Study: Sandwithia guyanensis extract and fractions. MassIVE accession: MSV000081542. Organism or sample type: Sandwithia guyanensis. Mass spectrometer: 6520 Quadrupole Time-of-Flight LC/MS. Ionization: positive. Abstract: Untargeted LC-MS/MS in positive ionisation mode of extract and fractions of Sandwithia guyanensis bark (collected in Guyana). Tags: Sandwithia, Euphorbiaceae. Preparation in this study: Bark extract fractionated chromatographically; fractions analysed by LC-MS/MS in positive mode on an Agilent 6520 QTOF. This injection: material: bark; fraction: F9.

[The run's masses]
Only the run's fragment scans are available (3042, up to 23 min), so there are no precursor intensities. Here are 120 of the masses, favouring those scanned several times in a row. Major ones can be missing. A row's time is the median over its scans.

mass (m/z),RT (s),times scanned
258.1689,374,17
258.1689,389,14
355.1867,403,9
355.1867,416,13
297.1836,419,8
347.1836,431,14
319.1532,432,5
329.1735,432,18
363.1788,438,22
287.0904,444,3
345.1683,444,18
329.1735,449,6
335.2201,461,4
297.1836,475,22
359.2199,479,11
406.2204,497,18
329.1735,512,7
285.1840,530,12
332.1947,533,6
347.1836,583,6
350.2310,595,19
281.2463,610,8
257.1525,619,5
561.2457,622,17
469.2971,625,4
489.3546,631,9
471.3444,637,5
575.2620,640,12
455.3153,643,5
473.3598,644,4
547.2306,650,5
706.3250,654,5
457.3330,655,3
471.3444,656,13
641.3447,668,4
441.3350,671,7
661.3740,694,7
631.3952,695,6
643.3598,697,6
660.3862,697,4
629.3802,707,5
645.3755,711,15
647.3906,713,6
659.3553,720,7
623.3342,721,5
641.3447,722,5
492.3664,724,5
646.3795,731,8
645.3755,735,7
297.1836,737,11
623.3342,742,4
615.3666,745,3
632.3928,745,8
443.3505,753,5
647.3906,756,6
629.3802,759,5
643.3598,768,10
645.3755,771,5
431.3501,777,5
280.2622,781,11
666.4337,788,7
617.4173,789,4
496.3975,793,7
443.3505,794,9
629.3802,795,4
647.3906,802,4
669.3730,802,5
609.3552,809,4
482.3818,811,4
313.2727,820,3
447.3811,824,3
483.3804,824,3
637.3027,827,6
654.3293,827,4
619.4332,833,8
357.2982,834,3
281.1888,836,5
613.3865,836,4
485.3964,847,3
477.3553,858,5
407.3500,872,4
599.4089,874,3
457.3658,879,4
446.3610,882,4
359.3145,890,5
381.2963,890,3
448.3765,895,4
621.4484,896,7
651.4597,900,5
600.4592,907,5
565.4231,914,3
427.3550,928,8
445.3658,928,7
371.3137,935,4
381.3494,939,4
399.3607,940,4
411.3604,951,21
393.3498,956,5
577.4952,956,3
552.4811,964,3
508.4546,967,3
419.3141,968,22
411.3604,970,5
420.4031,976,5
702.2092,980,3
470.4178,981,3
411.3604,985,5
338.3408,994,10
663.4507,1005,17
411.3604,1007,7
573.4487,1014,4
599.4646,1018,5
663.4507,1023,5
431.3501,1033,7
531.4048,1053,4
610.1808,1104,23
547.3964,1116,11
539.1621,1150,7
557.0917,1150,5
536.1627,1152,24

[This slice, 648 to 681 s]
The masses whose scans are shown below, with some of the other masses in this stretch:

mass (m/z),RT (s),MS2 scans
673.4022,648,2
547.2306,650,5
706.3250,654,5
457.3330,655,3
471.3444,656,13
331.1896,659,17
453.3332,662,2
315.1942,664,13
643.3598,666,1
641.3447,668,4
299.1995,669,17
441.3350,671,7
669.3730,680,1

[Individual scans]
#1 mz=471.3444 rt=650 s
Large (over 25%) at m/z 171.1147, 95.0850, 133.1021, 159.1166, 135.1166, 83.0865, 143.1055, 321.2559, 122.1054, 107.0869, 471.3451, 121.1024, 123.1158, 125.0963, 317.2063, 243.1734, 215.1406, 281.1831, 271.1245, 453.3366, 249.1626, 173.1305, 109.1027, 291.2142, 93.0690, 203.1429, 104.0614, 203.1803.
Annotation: The ion is C30H47O4+.

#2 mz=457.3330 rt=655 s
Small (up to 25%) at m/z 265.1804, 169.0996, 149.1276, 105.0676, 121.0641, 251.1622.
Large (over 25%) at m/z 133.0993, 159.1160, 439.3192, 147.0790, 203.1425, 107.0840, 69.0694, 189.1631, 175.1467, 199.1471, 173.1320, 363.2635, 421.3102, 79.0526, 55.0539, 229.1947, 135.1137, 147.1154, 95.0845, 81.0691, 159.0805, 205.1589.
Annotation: By mass alone: 173.1320 C13H17+, 69.0694 C5H9+, 55.0539 C4H7+.

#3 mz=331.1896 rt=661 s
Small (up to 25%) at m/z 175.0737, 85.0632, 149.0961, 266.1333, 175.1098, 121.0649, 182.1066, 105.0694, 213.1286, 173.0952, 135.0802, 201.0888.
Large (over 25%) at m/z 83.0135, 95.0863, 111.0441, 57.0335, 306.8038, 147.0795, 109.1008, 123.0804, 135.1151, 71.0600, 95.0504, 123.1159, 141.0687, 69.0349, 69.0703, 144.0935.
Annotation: The ion is C20H27O4+.
Peak assignments:
57.0335 C3H5O+
69.0703 C5H9+
83.0135 C4H3O2+
95.0863 C7H11+
105.0694 C8H9+
109.1008 C8H13+
111.0441 C6H7O2+
121.0649 C8H9O+
123.0804 C8H11O+
123.1159 C9H15+
135.0802 C9H11O+
144.0935 C11H12+•
149.0961 C10H13O+
173.0952 C12H13O+
Structure candidates for C20H26O4 [M+H]+, most likely first:
17-hydroxyjolkinolide A, CC1(C)CCCC2(C)C1CCC13OC1C1=C(CO)C(=O)OC1=CC23 0.13
CC1=CC(=O)C2C(C)(C)CCCC2(C)C1C=CC1=CC(O)OC1=O 0.03
none of these 0.84

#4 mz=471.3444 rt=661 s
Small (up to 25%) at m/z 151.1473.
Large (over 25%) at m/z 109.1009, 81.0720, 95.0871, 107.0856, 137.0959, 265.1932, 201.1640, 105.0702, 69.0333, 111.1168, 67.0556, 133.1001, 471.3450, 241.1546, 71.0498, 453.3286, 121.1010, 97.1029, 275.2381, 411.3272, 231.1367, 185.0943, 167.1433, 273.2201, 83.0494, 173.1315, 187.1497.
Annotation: The ion is C30H47O4+.
Peak assignments:
69.0333 C4H5O+
71.0498 C4H7O+
83.0494 C5H7O+
105.0702 C8H9+
107.0856 C8H11+
109.1009 C8H13+
111.1168 C8H15+
121.1010 C9H13+
137.0959 C9H13O+
151.1473 C11H19+
167.1433 C11H19O+
201.1640 C15H21+
275.2381 C19H31O+
411.3272 C28H43O2+ (C2H4O2 lost)
471.3450 precursor

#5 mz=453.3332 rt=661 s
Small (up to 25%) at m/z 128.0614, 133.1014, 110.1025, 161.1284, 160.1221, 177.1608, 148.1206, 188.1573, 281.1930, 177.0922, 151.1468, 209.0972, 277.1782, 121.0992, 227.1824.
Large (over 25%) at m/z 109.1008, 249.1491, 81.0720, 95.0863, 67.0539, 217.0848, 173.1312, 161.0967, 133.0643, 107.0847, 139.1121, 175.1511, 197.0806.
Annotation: Best ion formula, uncertain: C30H45O3+. This ion alone may not settle the call.

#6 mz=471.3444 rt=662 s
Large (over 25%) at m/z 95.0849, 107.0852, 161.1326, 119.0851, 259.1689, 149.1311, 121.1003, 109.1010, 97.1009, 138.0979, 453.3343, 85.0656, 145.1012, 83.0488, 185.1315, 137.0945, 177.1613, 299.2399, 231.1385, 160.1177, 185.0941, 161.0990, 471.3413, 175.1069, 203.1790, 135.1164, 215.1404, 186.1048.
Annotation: The ion is C30H47O4+. Class: Prenol lipids.
Peak assignments:
83.0488 C5H7O+
85.0656 C5H9O+
95.0849 C7H11+
97.1009 C7H13+
107.0852 C8H11+
109.1010 C8H13+
119.0851 C9H11+
121.1003 C9H13+
135.1164 C10H15+
145.1012 C11H13+
161.1326 C12H17+
186.1048 C13H14O+•
203.1790 C15H23+
231.1385 C15H19O2+
259.1689 C17H23O2+
Structure candidates for C30H46O4 [M+H]+, most likely first:
enoxolone, CC1(C(=O)O)CCC2(C)CCC3(C)C(=CC(=O)C4C5(C)CCC(O)C(C)(C)C5CCC43C)C2C1 0.04
11-Keto-beta-boswellic acid, CC1CCC2(C)CCC3(C)C(=CC(=O)C4C5(C)CCC(O)C(C)(C(=O)O)C5CCC43C)C2C1C 0.04
Nigranoic acid, C=C(C)C1CCC2C3(C)CCC(C(C)CCC=C(C)C(=O)O)C3(C)CCC23CC13CCC(=O)O 0.04
none of these 0.88

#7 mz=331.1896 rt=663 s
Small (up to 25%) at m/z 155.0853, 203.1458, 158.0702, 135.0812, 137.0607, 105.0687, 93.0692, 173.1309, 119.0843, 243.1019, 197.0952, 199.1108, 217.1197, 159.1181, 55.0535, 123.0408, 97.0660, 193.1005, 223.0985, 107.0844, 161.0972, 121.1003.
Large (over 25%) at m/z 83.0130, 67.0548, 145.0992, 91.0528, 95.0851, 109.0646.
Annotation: The ion is C20H27O4+.
Peak assignments:
55.0535 C4H7+
67.0548 C5H7+
83.0130 C4H3O2+
93.0692 C7H9+
95.0851 C7H11+
109.0646 C7H9O+
121.1003 C9H13+
135.0812 C9H11O+
137.0607 C8H9O2+
155.0853 C12H11+
243.1019 C15H15O3+ (C5H12O lost)

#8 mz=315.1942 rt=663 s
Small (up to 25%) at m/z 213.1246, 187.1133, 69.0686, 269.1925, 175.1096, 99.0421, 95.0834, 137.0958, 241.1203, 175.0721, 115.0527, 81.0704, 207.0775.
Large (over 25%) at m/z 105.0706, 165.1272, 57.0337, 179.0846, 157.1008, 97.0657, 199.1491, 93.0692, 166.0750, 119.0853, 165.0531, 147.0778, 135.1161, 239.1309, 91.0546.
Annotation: The ion is C20H27O3+.
Peak assignments:
57.0337 C3H5O+
81.0704 C6H9+
91.0546 C7H7+
93.0692 C7H9+
97.0657 C6H9O+
105.0706 C8H9+
119.0853 C9H11+
135.1161 C10H15+
137.0958 C9H13O+
157.1008 C12H13+
165.1272 C11H17O+
199.1491 C15H19+

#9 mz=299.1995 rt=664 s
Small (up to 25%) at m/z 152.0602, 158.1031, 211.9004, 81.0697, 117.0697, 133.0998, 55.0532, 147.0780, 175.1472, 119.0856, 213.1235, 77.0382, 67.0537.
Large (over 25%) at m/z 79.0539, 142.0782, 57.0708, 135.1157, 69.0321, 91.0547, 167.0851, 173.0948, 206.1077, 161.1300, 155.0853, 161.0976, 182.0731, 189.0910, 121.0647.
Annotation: The ion is C20H27O2+.
Peak assignments:
57.0708 C4H9+
67.0537 C5H7+
77.0382 C6H5+
79.0539 C6H7+
81.0697 C6H9+
91.0547 C7H7+
117.0697 C9H9+
119.0856 C9H11+
121.0647 C8H9O+
142.0782 C11H10+•
155.0853 C12H11+
167.0851 C13H11+
182.0731 C13H10O+•
189.0910 C12H13O2+
Structure candidates for C20H26O2 [M+H]+, most likely first:
Norethindrone, C#CC1(O)CCC2C3CCC4=CC(=O)CCC4C3CCC21C 0.09
Norethynodrel, C#CC1(O)CCC2C3CCC4=C(CCC(=O)C4)C3CCC21C 0.06
6-Methylenetestosterone, C=C1CC2C(CCC3(C)C(O)CCC23)C2(C)C=CC(=O)C=C12 0.04
none of these 0.81

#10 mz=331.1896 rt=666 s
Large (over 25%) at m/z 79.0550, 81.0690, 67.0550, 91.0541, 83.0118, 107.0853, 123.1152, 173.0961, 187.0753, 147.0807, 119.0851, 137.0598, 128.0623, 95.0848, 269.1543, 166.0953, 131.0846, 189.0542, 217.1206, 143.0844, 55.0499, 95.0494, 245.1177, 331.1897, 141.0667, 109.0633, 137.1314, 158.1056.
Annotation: The ion is C20H27O4+.
Peak assignments:
67.0550 C5H7+
79.0550 C6H7+
81.0690 C6H9+
83.0118 C4H3O2+
91.0541 C7H7+
95.0494 C6H7O+
95.0848 C7H11+
107.0853 C8H11+
119.0851 C9H11+
128.0623 C10H8+•
137.0598 C8H9O2+
147.0807 C10H11O+
173.0961 C12H13O+
187.0753 C12H11O2+
189.0542 C11H9O3+
245.1177 C15H17O3+ (C5H10O lost)
269.1543 C18H21O2+ (C2H6O2 lost)
331.1897 precursor

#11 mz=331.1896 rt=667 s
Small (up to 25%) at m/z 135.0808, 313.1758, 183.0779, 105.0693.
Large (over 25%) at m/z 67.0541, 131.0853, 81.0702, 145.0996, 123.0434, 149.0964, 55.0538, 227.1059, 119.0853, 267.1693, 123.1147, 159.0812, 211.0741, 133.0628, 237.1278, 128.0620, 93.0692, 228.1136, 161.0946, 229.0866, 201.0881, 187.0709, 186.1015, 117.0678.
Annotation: Likely formula C20H26O4 ([M+H]+, ion C20H27O4+).
Peak assignments:
55.0538 C4H7+
67.0541 C5H7+
81.0702 C6H9+
93.0692 C7H9+
105.0693 C8H9+
119.0853 C9H11+
123.0434 C7H7O2+
128.0620 C10H8+•
131.0853 C10H11+
135.0808 C9H11O+
149.0964 C10H13O+
159.0812 C11H11O+
227.1059 C15H15O2+
228.1136 C15H16O2+•
229.0866 C14H13O3+
237.1278 C17H17O+
Structure candidates for C20H26O4 [M+H]+, most likely first:
Jolkinolide B, CC1=C2C3OC34CCC3C(C)(C)CCCC3(C)C4C3OC23OC1=O 0.15
none of these 0.85

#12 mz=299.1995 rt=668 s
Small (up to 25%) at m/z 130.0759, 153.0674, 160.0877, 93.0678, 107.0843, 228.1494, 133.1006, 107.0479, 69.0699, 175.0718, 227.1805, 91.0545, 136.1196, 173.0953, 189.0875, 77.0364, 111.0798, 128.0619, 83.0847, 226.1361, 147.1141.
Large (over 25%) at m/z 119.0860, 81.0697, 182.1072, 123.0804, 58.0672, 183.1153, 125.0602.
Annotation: The ion is C20H27O2+.
Peak assignments:
69.0699 C5H9+
81.0697 C6H9+
83.0847 C6H11+
91.0545 C7H7+
111.0798 C7H11O+
119.0860 C9H11+
123.0804 C8H11O+
125.0602 C7H9O2+
128.0619 C10H8+•
133.1006 C10H13+
160.0877 C11H12O+•
173.0953 C12H13O+
226.1361 C16H18O+•
227.1805 C17H23+ (C3H4O2 lost)
Structure candidates for C20H28O3 [M+H-H2O]+, most likely first:
5,6-epoxyretinoate, CC(C=CC12OC1(C)CCCC2(C)C)=CC=CC(C)=CC(=O)O 0.09
hydroxyretinoate, CC(C=CC1=C(C)C(O)CCC1(C)C)=CC=CC(C)=CC(=O)O 0.04
none of these 0.87

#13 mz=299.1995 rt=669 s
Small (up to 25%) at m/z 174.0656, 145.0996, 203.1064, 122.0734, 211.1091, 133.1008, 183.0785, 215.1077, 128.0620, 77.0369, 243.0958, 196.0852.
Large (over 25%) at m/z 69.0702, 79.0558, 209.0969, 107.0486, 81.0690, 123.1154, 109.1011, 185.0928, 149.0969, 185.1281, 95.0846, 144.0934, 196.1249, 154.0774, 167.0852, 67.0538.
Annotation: The ion is C20H27O2+.
Peak assignments:
67.0538 C5H7+
69.0702 C5H9+
81.0690 C6H9+
95.0846 C7H11+
107.0486 C7H7O+
109.1011 C8H13+
122.0734 C8H10O+•
128.0620 C10H8+•
133.1008 C10H13+
144.0934 C11H12+•
149.0969 C10H13O+
154.0774 C12H10+•
167.0852 C13H11+
196.1249 C15H16+•
203.1064 C13H15O2+ (C7H12 lost)
215.1077 C14H15O2+ (C6H12 lost)

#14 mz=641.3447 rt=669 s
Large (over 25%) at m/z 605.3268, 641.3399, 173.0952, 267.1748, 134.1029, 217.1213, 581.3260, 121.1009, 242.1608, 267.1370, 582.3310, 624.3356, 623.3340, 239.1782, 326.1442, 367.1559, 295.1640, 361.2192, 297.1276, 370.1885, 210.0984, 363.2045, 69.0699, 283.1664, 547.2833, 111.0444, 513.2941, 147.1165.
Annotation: Mass differences fit 2 H2O to 605.3268, C2H4O2 to 581.3260. By mass alone: 147.1165 C11H15+, 121.1009 C9H13+, 111.0444 C6H7O2+, 69.0699 C5H9+.

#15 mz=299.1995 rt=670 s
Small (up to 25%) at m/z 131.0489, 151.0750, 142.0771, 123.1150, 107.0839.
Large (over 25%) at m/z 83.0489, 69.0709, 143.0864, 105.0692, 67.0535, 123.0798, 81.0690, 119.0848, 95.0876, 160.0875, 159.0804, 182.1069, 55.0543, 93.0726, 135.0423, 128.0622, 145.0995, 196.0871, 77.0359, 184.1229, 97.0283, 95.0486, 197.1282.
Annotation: The ion is C20H27O2+.
Peak assignments:
55.0543 C4H7+
67.0535 C5H7+
69.0709 C5H9+
81.0690 C6H9+
83.0489 C5H7O+
95.0486 C6H7O+
97.0283 C5H5O2+
105.0692 C8H9+
119.0848 C9H11+
123.0798 C8H11O+
128.0622 C10H8+•
131.0489 C9H7O+
142.0771 C11H10+•
143.0864 C11H11+
151.0750 C9H11O2+
159.0804 C11H11O+
160.0875 C11H12O+•

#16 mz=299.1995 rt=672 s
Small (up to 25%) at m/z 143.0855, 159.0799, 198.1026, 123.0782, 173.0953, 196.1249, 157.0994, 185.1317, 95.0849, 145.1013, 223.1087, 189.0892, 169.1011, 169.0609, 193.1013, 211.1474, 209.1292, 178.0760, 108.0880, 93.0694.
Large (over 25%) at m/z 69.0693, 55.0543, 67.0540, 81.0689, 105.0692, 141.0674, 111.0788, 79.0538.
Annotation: The ion is C20H27O2+.
Peak assignments:
55.0543 C4H7+
67.0540 C5H7+
69.0693 C5H9+
79.0538 C6H7+
93.0694 C7H9+
95.0849 C7H11+
105.0692 C8H9+
143.0855 C11H11+
145.1013 C11H13+
159.0799 C11H11O+
169.1011 C13H13+
173.0953 C12H13O+
185.1317 C14H17+
196.1249 C15H16+•
211.1474 C16H19+ (C4H8O2 lost)

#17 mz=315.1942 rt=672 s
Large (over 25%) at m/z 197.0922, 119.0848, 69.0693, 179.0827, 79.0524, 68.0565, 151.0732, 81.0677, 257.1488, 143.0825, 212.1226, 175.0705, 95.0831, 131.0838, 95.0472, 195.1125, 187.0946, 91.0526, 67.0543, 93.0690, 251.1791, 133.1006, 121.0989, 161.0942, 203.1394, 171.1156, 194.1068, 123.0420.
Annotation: The ion is C20H27O3+. Much of the strong signal is not assigned to this ion.

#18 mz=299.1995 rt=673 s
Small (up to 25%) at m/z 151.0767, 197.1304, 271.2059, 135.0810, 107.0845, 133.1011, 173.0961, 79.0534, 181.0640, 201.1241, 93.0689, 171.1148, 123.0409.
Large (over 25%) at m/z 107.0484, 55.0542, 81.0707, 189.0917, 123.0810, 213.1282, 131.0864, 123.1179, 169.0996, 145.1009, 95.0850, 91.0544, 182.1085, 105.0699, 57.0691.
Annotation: The ion is C20H27O2+.
Peak assignments:
55.0542 C4H7+
57.0691 C4H9+
79.0534 C6H7+
81.0707 C6H9+
91.0544 C7H7+
95.0850 C7H11+
105.0699 C8H9+
107.0484 C7H7O+
123.0810 C8H11O+
131.0864 C10H11+
133.1011 C10H13+
135.0810 C9H11O+
145.1009 C11H13+
173.0961 C12H13O+
182.1085 C14H14+•
189.0917 C12H13O2+
213.1282 C15H17O+ (C5H10O lost)
271.2059 C19H27O+ (CO lost)

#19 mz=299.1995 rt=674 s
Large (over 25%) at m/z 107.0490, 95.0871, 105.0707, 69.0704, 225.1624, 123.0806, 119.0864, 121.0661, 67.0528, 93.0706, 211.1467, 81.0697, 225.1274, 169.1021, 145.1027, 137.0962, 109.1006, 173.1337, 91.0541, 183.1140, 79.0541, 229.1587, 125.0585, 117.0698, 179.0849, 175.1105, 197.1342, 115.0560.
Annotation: The ion is C20H27O2+.
Peak assignments:
69.0704 C5H9+
79.0541 C6H7+
81.0697 C6H9+
91.0541 C7H7+
93.0706 C7H9+
105.0707 C8H9+
107.0490 C7H7O+
109.1006 C8H13+
117.0698 C9H9+
119.0864 C9H11+
123.0806 C8H11O+
137.0962 C9H13O+
169.1021 C13H13+
225.1274 C16H17O+ (C4H10O lost)
229.1587 C16H21O+ (C4H6O lost)

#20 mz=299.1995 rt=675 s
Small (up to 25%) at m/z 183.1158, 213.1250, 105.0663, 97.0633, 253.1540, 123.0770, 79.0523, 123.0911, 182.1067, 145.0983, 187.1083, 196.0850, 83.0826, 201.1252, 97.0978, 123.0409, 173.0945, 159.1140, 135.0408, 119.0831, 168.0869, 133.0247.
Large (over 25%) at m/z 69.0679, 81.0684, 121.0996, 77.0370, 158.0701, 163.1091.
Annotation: The ion is C20H27O2+. This scan alone may not settle the call. Much of the strong signal is not assigned to this ion.

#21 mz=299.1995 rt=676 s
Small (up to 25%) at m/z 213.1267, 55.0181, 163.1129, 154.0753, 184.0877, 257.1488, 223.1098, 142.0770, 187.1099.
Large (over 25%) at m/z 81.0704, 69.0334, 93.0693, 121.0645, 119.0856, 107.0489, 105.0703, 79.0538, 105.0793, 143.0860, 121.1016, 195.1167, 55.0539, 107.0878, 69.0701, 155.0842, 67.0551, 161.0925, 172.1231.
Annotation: Likely formula C20H26O2 ([M+H]+, ion C20H27O2+).
Peak assignments:
55.0181 C3H3O+
55.0539 C4H7+
67.0551 C5H7+
69.0334 C4H5O+
69.0701 C5H9+
79.0538 C6H7+
81.0704 C6H9+
93.0693 C7H9+
105.0703 C8H9+
107.0489 C7H7O+
119.0856 C9H11+
121.0645 C8H9O+
121.1016 C9H13+
142.0770 C11H10+•
143.0860 C11H11+
184.0877 C13H12O+•
195.1167 C15H15+
213.1267 C15H17O+ (C5H10O lost)
Structure candidates for C20H26O2 [M+H]+, most likely first:
Norethindrone, C#CC1(O)CCC2C3CCC4=CC(=O)CCC4C3CCC21C 0.15
Hedychenone, CC1=CC(=O)C2C(C)(C)CCCC2(C)C1C=Cc1ccoc1 0.04
4-oxoretinal, CC(C=CC=C(C)C=CC1=C(C)C(=O)CCC1(C)C)=CC=O 0.03
none of these 0.78

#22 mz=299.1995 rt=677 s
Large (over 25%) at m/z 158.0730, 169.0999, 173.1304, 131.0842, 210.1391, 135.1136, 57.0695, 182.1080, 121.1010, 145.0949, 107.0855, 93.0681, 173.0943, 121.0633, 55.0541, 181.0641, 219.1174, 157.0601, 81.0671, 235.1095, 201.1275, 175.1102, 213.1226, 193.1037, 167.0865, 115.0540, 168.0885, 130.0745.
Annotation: The ion is C20H27O2+.

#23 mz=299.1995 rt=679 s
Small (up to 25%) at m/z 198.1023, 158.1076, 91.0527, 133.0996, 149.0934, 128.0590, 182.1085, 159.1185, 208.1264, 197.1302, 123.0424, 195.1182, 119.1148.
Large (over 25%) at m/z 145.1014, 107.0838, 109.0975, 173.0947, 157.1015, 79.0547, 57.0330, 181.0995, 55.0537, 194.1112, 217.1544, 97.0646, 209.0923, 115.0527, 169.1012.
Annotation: The ion is C20H27O2+.

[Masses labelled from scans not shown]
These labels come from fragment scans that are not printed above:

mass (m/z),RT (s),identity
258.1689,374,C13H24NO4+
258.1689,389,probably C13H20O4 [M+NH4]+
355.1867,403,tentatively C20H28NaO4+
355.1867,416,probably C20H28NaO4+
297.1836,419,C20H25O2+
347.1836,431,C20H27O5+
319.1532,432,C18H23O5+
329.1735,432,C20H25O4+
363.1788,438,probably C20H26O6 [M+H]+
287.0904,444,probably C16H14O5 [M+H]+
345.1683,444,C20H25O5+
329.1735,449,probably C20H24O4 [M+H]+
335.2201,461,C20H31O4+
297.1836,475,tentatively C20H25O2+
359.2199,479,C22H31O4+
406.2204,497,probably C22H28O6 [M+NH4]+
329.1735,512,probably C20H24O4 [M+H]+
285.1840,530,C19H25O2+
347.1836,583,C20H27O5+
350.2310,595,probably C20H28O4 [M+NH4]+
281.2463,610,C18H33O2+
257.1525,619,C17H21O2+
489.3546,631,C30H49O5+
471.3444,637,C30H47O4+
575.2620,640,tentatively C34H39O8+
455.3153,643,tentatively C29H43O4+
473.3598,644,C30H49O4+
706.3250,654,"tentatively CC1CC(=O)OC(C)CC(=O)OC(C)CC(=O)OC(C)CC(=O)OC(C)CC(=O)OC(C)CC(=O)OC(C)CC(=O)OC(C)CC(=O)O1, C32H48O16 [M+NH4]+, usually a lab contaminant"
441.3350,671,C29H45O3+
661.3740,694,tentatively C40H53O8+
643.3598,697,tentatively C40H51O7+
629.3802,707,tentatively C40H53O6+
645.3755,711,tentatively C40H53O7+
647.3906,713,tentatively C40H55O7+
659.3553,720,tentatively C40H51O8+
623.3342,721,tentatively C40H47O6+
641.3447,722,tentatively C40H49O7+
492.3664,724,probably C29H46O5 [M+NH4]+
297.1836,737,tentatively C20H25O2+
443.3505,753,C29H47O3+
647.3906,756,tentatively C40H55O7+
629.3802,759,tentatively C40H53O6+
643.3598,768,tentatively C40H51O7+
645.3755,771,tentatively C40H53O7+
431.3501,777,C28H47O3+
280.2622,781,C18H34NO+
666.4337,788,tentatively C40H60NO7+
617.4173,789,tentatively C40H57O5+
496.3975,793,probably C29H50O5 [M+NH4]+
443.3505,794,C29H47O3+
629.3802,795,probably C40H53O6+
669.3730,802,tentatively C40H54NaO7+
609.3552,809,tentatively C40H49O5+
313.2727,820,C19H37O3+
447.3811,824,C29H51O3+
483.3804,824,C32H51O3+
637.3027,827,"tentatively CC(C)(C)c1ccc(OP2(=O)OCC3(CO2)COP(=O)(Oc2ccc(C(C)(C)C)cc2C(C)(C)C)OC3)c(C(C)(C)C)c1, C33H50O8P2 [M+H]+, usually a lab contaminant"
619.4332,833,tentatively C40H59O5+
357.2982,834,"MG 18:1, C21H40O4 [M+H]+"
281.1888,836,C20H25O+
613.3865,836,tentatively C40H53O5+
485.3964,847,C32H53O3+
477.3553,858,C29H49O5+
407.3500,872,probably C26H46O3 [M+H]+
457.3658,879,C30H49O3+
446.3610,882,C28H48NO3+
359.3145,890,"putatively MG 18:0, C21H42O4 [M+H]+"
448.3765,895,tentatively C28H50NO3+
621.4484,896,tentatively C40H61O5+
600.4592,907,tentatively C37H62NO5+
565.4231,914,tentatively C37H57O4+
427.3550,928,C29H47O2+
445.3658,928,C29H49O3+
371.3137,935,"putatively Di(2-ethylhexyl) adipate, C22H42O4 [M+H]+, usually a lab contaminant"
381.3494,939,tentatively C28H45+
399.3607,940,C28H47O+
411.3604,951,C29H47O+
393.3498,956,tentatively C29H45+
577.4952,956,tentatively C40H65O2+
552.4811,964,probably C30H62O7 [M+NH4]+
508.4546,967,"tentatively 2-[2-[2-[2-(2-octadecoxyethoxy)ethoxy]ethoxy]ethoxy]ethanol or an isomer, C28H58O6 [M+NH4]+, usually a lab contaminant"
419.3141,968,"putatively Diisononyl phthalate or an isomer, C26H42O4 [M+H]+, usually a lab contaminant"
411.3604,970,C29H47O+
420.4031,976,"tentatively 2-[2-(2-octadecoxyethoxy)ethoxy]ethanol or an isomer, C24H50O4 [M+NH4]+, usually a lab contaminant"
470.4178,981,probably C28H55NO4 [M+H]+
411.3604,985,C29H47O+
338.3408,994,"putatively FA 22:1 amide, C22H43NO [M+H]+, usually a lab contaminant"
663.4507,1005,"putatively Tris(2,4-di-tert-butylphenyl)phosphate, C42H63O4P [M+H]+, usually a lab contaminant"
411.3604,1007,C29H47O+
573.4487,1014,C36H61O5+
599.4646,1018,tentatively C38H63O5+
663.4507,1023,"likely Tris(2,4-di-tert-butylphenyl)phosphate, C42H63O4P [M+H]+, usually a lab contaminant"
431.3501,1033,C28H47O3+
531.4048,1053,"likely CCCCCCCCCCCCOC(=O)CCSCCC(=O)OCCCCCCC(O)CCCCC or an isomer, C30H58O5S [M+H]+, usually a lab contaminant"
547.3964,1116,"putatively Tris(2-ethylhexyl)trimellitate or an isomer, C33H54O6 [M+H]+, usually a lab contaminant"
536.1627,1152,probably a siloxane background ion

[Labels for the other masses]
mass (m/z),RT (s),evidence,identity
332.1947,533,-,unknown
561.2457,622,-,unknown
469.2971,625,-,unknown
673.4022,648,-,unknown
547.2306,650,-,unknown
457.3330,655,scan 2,unknown
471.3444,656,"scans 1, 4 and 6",probably C30H47O4+
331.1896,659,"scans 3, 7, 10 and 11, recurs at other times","probably C20H26O4 [M+H]+ (perhaps background, or a peak's tail)"
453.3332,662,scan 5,tentatively C30H45O3+
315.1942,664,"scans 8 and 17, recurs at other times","C20H27O3+ (perhaps background, or a peak's tail)"
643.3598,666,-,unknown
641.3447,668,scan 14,unknown
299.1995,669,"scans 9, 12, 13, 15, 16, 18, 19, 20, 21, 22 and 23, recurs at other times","probably C20H26O2 [M+H]+ (perhaps background, or a peak's tail)"
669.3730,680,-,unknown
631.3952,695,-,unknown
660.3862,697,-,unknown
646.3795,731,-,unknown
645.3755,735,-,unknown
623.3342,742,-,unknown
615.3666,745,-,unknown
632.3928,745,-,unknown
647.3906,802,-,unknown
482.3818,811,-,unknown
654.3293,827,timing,"probably [M+NH4]+ of the molecule that gives 637.3027 (C33H50O8P2), usually a lab contaminant"
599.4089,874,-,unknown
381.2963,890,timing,probably [M+Na]+ of the molecule that gives 359.3145 (putatively MG 18:0)
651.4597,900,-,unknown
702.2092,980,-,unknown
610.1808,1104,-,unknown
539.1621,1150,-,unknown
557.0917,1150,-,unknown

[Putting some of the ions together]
- At 827 s, 2 masses probably come from one molecule, tentatively CC(C)(C)c1ccc(OP2(=O)OCC3(CO2)COP(=O)(Oc2ccc(C(C)(C)C)cc2C(C)(C)C)OC3)c(C(C)(C)C)c1 (C33H50O8P2), usually a lab contaminant: 637.3027 [M+H]+ and 654.3293 [M+NH4]+.
- At 890 s, 2 masses probably come from one molecule, putatively MG 18:0 (C21H42O4): 359.3145 [M+H]+ and 381.2963 [M+Na]+.